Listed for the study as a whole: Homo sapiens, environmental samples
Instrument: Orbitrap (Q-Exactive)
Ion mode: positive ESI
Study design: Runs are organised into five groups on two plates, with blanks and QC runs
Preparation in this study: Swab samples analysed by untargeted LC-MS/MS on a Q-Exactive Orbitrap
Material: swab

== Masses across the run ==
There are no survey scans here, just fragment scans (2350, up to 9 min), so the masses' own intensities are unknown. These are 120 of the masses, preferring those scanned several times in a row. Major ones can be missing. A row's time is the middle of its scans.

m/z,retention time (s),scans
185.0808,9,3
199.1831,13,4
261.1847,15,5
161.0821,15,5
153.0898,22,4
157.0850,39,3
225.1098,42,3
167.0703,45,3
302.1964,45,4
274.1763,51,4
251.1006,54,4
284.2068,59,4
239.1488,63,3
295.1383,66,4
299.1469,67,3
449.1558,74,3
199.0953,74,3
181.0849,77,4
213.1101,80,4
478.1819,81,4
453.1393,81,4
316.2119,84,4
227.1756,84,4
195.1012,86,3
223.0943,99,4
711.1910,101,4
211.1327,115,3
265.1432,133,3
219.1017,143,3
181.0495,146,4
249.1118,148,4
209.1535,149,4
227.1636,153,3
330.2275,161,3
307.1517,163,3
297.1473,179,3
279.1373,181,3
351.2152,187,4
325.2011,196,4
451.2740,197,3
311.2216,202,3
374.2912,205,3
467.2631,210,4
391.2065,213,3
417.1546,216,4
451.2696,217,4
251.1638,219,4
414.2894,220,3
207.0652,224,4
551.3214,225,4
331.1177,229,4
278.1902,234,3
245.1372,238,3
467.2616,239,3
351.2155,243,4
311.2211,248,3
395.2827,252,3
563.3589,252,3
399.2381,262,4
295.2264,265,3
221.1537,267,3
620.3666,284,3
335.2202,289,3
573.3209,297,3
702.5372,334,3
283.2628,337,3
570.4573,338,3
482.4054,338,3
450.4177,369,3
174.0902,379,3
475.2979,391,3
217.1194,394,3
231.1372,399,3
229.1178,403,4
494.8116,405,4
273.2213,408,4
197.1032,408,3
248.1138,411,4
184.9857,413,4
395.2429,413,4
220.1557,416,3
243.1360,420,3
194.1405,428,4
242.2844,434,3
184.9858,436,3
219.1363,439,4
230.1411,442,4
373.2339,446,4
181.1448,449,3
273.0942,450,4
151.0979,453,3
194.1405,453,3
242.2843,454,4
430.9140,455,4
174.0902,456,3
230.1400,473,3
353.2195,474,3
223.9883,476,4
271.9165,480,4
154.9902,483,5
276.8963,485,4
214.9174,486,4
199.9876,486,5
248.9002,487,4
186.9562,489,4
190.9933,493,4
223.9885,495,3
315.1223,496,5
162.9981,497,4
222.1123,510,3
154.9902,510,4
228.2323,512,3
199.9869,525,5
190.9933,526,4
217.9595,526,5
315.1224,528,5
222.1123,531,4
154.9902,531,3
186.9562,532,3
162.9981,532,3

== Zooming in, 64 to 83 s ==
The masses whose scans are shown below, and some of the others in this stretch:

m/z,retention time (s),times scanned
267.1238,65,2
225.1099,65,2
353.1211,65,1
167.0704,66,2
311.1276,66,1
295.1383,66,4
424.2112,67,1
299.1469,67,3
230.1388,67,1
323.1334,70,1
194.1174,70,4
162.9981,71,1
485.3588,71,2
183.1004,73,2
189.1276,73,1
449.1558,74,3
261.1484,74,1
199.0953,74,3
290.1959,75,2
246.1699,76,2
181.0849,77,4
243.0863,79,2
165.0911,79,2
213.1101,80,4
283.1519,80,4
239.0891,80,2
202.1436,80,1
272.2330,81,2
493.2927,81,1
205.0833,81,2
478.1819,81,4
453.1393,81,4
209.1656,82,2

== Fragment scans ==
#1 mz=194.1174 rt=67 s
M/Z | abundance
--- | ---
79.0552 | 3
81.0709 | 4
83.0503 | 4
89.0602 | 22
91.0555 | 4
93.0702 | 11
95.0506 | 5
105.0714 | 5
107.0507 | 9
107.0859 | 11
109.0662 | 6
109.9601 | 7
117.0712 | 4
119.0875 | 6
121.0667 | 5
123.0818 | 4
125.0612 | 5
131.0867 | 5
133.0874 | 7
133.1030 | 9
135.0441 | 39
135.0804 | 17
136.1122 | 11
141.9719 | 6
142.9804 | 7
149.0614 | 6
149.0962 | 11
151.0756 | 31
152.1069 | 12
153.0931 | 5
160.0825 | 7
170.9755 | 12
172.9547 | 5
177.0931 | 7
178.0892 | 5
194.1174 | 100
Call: Likely formula C11H15NO2 ([M+H]+, ion C11H16NO2+). Estimated probability 0.94.
Assigned peaks:
m/z 79.0552 C6H7+
m/z 81.0709 C6H9+
m/z 83.0503 C5H7O+
m/z 93.0702 C7H9+
m/z 107.0859 C8H11+ loss of C3H5NO2
m/z 131.0867 C10H11+ loss of CH5NO2
m/z 135.0441 C8H7O2+ loss of C3H9N
m/z 136.1122 C9H14N+ loss of C2H2O2
m/z 149.0962 C10H13O+ loss of CH3NO
m/z 151.0756 C9H11O2+ loss of C2H5N
m/z 152.1069 C9H14NO+ loss of C2H2O
m/z 194.1174 precursor

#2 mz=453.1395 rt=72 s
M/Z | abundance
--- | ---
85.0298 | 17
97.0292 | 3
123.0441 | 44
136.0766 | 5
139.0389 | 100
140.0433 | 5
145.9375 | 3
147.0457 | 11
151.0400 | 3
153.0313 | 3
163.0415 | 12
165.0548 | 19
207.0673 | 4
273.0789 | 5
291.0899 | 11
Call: Likely formula C21H24O11 ([M+H]+, ion C21H25O11+). Estimated probability 0.98.
Possible structures for C21H24O11 [M+H]+ (probability):
50% Catechin 7-O-glucopyranoside, OCC1OC(Oc2cc(O)c3c(c2)OC(c2ccc(O)c(O)c2)C(O)C3)C(O)C(O)C1O
17% Catechin-5-O-glucoside, OCC1OC(Oc2cc(O)cc3c2CC(O)C(c2ccc(O)c(O)c2)O3)C(O)C(O)C1O
7% Catechin 4'-O-glucopyranoside, OCC1OC(Oc2ccc(C3Oc4cc(O)cc(O)c4CC3O)cc2O)C(O)C(O)C1O
5% Catechin 3'-glucoside, OCC1OC(Oc2cc(C3Oc4cc(O)cc(O)c4CC3O)ccc2O)C(O)C(O)C1O
21% something else
Assigned peaks:
m/z 123.0441 C7H7O2+
m/z 139.0389 C7H7O3+
m/z 165.0548 C9H9O3+

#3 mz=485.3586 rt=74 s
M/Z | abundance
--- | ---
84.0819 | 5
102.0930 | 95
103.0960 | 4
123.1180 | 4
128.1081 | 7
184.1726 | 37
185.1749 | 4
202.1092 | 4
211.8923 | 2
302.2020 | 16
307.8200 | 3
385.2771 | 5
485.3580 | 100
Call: The ion is C26H49N2O6+. This scan alone may not settle the call. Much of the strong signal is not assigned to this ion.

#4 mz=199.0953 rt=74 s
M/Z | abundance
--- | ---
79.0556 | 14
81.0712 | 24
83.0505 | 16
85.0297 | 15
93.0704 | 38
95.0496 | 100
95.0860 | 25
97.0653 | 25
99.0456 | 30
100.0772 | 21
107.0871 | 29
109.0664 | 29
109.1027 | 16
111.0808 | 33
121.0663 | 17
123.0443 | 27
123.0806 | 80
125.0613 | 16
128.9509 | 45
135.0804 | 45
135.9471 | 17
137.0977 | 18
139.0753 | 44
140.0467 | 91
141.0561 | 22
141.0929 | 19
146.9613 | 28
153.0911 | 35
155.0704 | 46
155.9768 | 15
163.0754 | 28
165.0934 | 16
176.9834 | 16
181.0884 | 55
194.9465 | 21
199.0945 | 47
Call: Likely formula C10H14O4 ([M+H]+, ion C10H15O4+).

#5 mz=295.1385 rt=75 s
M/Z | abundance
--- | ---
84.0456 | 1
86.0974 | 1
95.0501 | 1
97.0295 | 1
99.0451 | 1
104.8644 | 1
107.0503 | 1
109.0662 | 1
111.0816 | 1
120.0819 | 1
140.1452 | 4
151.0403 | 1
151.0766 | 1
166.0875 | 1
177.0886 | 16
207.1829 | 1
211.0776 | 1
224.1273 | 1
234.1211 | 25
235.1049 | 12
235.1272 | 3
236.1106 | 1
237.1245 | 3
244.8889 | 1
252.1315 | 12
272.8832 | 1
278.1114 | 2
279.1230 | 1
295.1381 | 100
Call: Tentative composition C12H23O8+. This ion alone may not settle the call.

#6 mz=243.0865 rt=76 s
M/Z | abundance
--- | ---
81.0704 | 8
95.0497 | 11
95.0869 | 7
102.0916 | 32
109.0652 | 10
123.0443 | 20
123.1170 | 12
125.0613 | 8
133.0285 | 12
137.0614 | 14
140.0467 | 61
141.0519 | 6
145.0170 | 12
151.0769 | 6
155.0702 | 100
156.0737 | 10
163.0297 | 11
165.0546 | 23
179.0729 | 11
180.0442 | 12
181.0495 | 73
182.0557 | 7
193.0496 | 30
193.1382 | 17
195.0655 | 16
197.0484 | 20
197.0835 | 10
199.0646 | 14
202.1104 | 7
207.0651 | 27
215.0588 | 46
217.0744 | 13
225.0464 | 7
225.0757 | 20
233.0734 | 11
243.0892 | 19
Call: Likely formula C11H14O6 ([M+H]+, ion C11H15O6+). Estimated probability 0.96. Likely class: Organooxygen compounds.
Possible structures for C11H14O6 [M+H]+ (probability):
48% 2,3-dihydroxy-1-(4-hydroxy-3,5-dimethoxyphenyl)propan-1-one, COc1cc(C(=O)C(O)CO)cc(OC)c1O
4% methyl 2-hydroxy-2-(4-hydroxy-3,5-dimethoxyphenyl)acetate, COC(=O)C(O)c1cc(OC)c(O)c(OC)c1
48% something else
Assigned peaks:
m/z 81.0704 C6H9+
m/z 95.0497 C6H7O+
m/z 109.0652 C7H9O+
m/z 123.0443 C7H7O2+
m/z 133.0285 C8H5O2+
m/z 140.0467 C7H8O3+•
m/z 155.0702 C8H11O3+ loss of C3H4O3
m/z 165.0546 C9H9O3+ loss of C2H6O3
m/z 181.0495 C9H9O4+ loss of C2H6O2
m/z 193.0496 C10H9O4+
m/z 195.0655 C10H11O4+ loss of CH4O2
m/z 207.0651 C11H11O4+ loss of 2 H2O
m/z 225.0757 C11H13O5+ loss of H2O
m/z 243.0892 precursor

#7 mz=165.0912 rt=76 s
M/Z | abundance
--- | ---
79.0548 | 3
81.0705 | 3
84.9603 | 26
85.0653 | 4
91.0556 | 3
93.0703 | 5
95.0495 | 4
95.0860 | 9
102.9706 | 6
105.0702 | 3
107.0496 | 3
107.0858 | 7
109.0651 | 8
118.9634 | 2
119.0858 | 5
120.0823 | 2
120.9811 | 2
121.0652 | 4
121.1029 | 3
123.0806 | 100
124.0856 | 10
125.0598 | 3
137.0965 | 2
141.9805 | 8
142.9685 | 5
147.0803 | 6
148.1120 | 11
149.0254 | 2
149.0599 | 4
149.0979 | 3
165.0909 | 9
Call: Likely formula C10H12O2 ([M+H]+, ion C10H13O2+). Estimated probability 0.83.
Assigned peaks:
m/z 85.0653 C5H9O+ loss of C5H4O
m/z 93.0703 C7H9+ loss of C3H4O2
m/z 95.0860 C7H11+ loss of C3H2O2
m/z 107.0858 C8H11+ loss of C2H2O2
m/z 109.0651 C7H9O+ loss of C3H4O
m/z 119.0858 C9H11+ loss of CH2O2
m/z 121.0652 C8H9O+ loss of C2H4O
m/z 147.0803 C10H11O+ loss of H2O
m/z 165.0909 precursor

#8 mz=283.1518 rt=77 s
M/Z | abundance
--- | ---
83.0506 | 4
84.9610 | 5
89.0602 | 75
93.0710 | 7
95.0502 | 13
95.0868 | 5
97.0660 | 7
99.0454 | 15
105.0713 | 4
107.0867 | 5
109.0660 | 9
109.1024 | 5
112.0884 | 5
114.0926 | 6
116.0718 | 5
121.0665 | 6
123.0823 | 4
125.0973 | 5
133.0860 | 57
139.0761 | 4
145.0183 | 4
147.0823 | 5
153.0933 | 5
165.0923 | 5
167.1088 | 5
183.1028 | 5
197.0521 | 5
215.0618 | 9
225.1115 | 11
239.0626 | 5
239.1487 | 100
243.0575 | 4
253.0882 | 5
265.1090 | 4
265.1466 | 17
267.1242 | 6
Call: Low-mass fragments fit 133.0860 C6H13O3+, 89.0602 C4H9O2+. No formula scored well. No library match.

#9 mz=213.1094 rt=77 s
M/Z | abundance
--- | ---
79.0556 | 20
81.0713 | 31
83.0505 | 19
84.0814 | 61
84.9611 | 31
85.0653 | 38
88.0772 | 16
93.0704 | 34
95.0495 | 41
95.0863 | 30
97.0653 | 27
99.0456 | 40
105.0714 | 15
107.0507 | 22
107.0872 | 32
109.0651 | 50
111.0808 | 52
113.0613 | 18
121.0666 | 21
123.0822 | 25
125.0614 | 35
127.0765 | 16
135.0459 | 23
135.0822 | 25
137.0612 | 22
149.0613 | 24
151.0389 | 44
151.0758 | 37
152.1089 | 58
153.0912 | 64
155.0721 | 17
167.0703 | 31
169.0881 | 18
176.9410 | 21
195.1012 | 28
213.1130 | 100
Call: Low-mass fragments fit 85.0653 C5H9O+. No formula scored well. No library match.

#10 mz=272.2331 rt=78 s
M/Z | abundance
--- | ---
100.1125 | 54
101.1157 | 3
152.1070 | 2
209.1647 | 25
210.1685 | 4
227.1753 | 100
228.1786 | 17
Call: Precursor loses C2H7N to 227.1753. Tentative formulas, best first: C14H30N3O2+ 0.62. The first would be C14H29N3O2 as [M+H]+. Assuming C14H30N3O2+: peaks explained: 227.1753 C12H23N2O2+, 209.1647 C12H21N2O+, 100.1125 C6H14N+. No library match.

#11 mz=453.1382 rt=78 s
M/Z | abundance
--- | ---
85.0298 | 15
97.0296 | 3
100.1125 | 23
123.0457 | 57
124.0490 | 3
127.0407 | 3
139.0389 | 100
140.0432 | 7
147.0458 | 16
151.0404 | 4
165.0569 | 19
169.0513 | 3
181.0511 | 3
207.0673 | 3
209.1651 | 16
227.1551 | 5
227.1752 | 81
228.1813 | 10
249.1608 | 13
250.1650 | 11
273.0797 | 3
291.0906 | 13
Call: The ion is C21H25O11+. This scan alone may not settle the call. Much of the strong signal is not assigned to this ion.

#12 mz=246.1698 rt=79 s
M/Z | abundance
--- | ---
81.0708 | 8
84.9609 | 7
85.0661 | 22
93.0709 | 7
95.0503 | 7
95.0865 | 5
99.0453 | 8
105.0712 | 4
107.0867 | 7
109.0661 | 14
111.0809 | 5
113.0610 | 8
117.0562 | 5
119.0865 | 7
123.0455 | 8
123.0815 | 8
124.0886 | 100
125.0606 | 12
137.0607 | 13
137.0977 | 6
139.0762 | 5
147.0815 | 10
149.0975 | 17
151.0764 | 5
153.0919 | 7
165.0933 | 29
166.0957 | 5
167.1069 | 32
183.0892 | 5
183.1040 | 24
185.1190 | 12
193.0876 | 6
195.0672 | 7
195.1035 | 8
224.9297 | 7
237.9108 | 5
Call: Tentative composition C12H24NO4+. Estimated probability 0.81.
Assigned peaks:
m/z 81.0708 C6H9+
m/z 93.0709 C7H9+
m/z 95.0503 C6H7O+
m/z 95.0865 C7H11+
m/z 107.0867 C8H11+
m/z 111.0809 C7H11O+
m/z 119.0865 C9H11+
m/z 125.0606 C7H9O2+
m/z 147.0815 C10H11O+
m/z 151.0764 C9H11O2+
m/z 153.0919 C9H13O2+
m/z 167.1069 C10H15O2+

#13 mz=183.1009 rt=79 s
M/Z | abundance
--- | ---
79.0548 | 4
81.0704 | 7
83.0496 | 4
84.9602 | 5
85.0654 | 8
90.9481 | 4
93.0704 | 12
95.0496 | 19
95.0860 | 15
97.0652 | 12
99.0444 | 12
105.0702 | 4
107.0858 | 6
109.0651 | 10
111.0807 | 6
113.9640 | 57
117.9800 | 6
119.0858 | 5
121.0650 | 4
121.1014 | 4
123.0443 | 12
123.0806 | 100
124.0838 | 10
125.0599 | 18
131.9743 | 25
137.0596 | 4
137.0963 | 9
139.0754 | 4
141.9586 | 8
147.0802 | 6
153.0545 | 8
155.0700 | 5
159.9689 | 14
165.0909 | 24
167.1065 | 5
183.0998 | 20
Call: Likely formula C10H14O3 ([M+H]+, ion C10H15O3+). Estimated probability 0.76.
Assigned peaks:
m/z 81.0704 C6H9+
m/z 85.0654 C5H9O+ loss of C5H6O2
m/z 93.0704 C7H9+ loss of C3H6O3
m/z 95.0496 C6H7O+ loss of C4H8O2
m/z 95.0860 C7H11+ loss of C3H4O3
m/z 97.0652 C6H9O+ loss of C4H6O2
m/z 99.0444 C5H7O2+ loss of C5H8O
m/z 105.0702 C8H9+ loss of C2H6O3
m/z 107.0858 C8H11+ loss of C2H4O3
m/z 109.0651 C7H9O+ loss of C3H6O2
m/z 111.0807 C7H11O+ loss of C3H4O2
m/z 119.0858 C9H11+ loss of CH2O2 + H2O
m/z 121.0650 C8H9O+ loss of C2H6O2
m/z 123.0443 C7H7O2+ loss of C3H8O
m/z 125.0599 C7H9O2+ loss of C3H6O
m/z 137.0963 C9H13O+ loss of CH2O2
m/z 147.0802 C10H11O+ loss of 2 H2O
m/z 153.0545 C8H9O3+ loss of C2H6
m/z 155.0700 C8H11O3+ loss of C2H4
m/z 165.0909 C10H13O2+ loss of H2O
m/z 183.0998 precursor

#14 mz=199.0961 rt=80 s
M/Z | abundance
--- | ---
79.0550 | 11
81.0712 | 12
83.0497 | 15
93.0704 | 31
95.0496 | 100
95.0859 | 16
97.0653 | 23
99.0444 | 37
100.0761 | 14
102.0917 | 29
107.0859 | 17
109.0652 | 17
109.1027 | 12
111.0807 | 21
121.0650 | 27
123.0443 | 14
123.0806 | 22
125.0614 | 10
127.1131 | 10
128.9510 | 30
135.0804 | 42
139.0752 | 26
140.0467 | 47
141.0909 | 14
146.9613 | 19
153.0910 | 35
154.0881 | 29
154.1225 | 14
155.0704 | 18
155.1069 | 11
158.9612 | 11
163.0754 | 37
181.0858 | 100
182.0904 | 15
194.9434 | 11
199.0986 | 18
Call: Likely formula C10H14O4 ([M+H]+, ion C10H15O4+). Estimated probability 0.82.
Assigned peaks:
m/z 79.0550 C6H7+
m/z 83.0497 C5H7O+
m/z 93.0704 C7H9+
m/z 95.0496 C6H7O+
m/z 95.0859 C7H11+
m/z 97.0653 C6H9O+
m/z 99.0444 C5H7O2+
m/z 107.0859 C8H11+ loss of C2H4O4
m/z 109.0652 C7H9O+ loss of C3H6O3
m/z 111.0807 C7H11O+ loss of C3H4O3
m/z 121.0650 C8H9O+ loss of C2H6O3
m/z 123.0443 C7H7O2+ loss of C3H8O2
m/z 139.0752 C8H11O2+ loss of C2H4O2
m/z 140.0467 C7H8O3+•
m/z 141.0909 C8H13O2+ loss of C2H2O2
m/z 153.0910 C9H13O2+ loss of CH2O2
m/z 155.0704 C8H11O3+ loss of C2H4O
m/z 155.1069 C9H15O2+ loss of CO2
m/z 163.0754 C10H11O2+ loss of 2 H2O
m/z 181.0858 C10H13O3+ loss of H2O
m/z 199.0986 precursor

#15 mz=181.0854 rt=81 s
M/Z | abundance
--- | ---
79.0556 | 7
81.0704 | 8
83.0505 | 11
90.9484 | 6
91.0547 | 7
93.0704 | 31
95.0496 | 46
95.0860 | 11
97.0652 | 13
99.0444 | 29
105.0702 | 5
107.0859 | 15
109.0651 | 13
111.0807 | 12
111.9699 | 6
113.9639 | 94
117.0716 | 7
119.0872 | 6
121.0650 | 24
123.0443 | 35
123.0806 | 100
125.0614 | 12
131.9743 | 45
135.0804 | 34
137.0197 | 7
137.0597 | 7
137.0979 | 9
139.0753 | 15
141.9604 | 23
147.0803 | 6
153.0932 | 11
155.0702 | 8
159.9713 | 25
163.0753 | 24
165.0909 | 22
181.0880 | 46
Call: Elutes with scan 4, and together they fit one molecule, C10H14O4, as [M+H]+ there and [M+H-H2O]+ here. That would make the ion C10H13O3+.
Assigned peaks:
m/z 81.0704 C6H9+
m/z 91.0547 C7H7+ loss of C3H6O3
m/z 93.0704 C7H9+ loss of C3H4O3
m/z 95.0496 C6H7O+ loss of C4H6O2
m/z 95.0860 C7H11+ loss of C3H2O3
m/z 97.0652 C6H9O+ loss of C4H4O2
m/z 99.0444 C5H7O2+ loss of C5H6O
m/z 105.0702 C8H9+ loss of C2H4O3
m/z 107.0859 C8H11+ loss of C2H2O3
m/z 109.0651 C7H9O+ loss of C3H4O2
m/z 111.0807 C7H11O+ loss of C3H2O2
m/z 121.0650 C8H9O+ loss of C2H4O2
m/z 123.0443 C7H7O2+ loss of C3H6O
m/z 137.0597 C8H9O2+ loss of C2H4O
m/z 139.0753 C8H11O2+ loss of C2H2O
m/z 155.0702 C8H11O3+ loss of C2H2
m/z 163.0753 C10H11O2+ loss of H2O
m/z 181.0880 precursor

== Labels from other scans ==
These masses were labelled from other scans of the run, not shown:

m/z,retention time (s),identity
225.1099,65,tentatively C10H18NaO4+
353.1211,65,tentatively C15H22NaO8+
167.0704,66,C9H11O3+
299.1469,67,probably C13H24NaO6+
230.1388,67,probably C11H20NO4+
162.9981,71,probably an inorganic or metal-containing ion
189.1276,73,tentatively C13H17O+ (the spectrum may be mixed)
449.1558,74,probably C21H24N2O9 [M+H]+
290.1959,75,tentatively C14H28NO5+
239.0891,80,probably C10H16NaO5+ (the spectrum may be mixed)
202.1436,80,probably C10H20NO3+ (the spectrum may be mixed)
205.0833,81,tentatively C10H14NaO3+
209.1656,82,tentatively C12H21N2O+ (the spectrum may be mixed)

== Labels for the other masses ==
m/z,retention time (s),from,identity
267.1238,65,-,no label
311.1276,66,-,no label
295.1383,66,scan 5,tentatively C12H23O8+
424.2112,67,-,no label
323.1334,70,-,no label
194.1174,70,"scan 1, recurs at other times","probably C11H15NO2 [M+H]+ (perhaps background, or a peak's tail)"
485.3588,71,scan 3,probably C26H49N2O6+ (the spectrum may be mixed)
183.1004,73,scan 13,probably C10H14O3 [M+H]+
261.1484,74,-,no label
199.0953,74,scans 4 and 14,probably C10H14O4 [M+H]+
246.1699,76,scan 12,tentatively C12H24NO4+
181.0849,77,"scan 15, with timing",probably [M+H-H2O]+ of the molecule that gives 199.0953 (C10H14O4)
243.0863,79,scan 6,probably C11H14O6 [M+H]+
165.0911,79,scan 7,probably C10H12O2 [M+H]+
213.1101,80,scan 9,no label
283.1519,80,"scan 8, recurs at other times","no label (perhaps background, or a peak's tail)"
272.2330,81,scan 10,no label
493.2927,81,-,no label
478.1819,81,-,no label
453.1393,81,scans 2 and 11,probably C21H24O11 [M+H]+

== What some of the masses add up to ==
- At 74 s, 2 masses probably come from one molecule, C10H14O4: 199.0953 [M+H]+ and 181.0849 [M+H-H2O]+.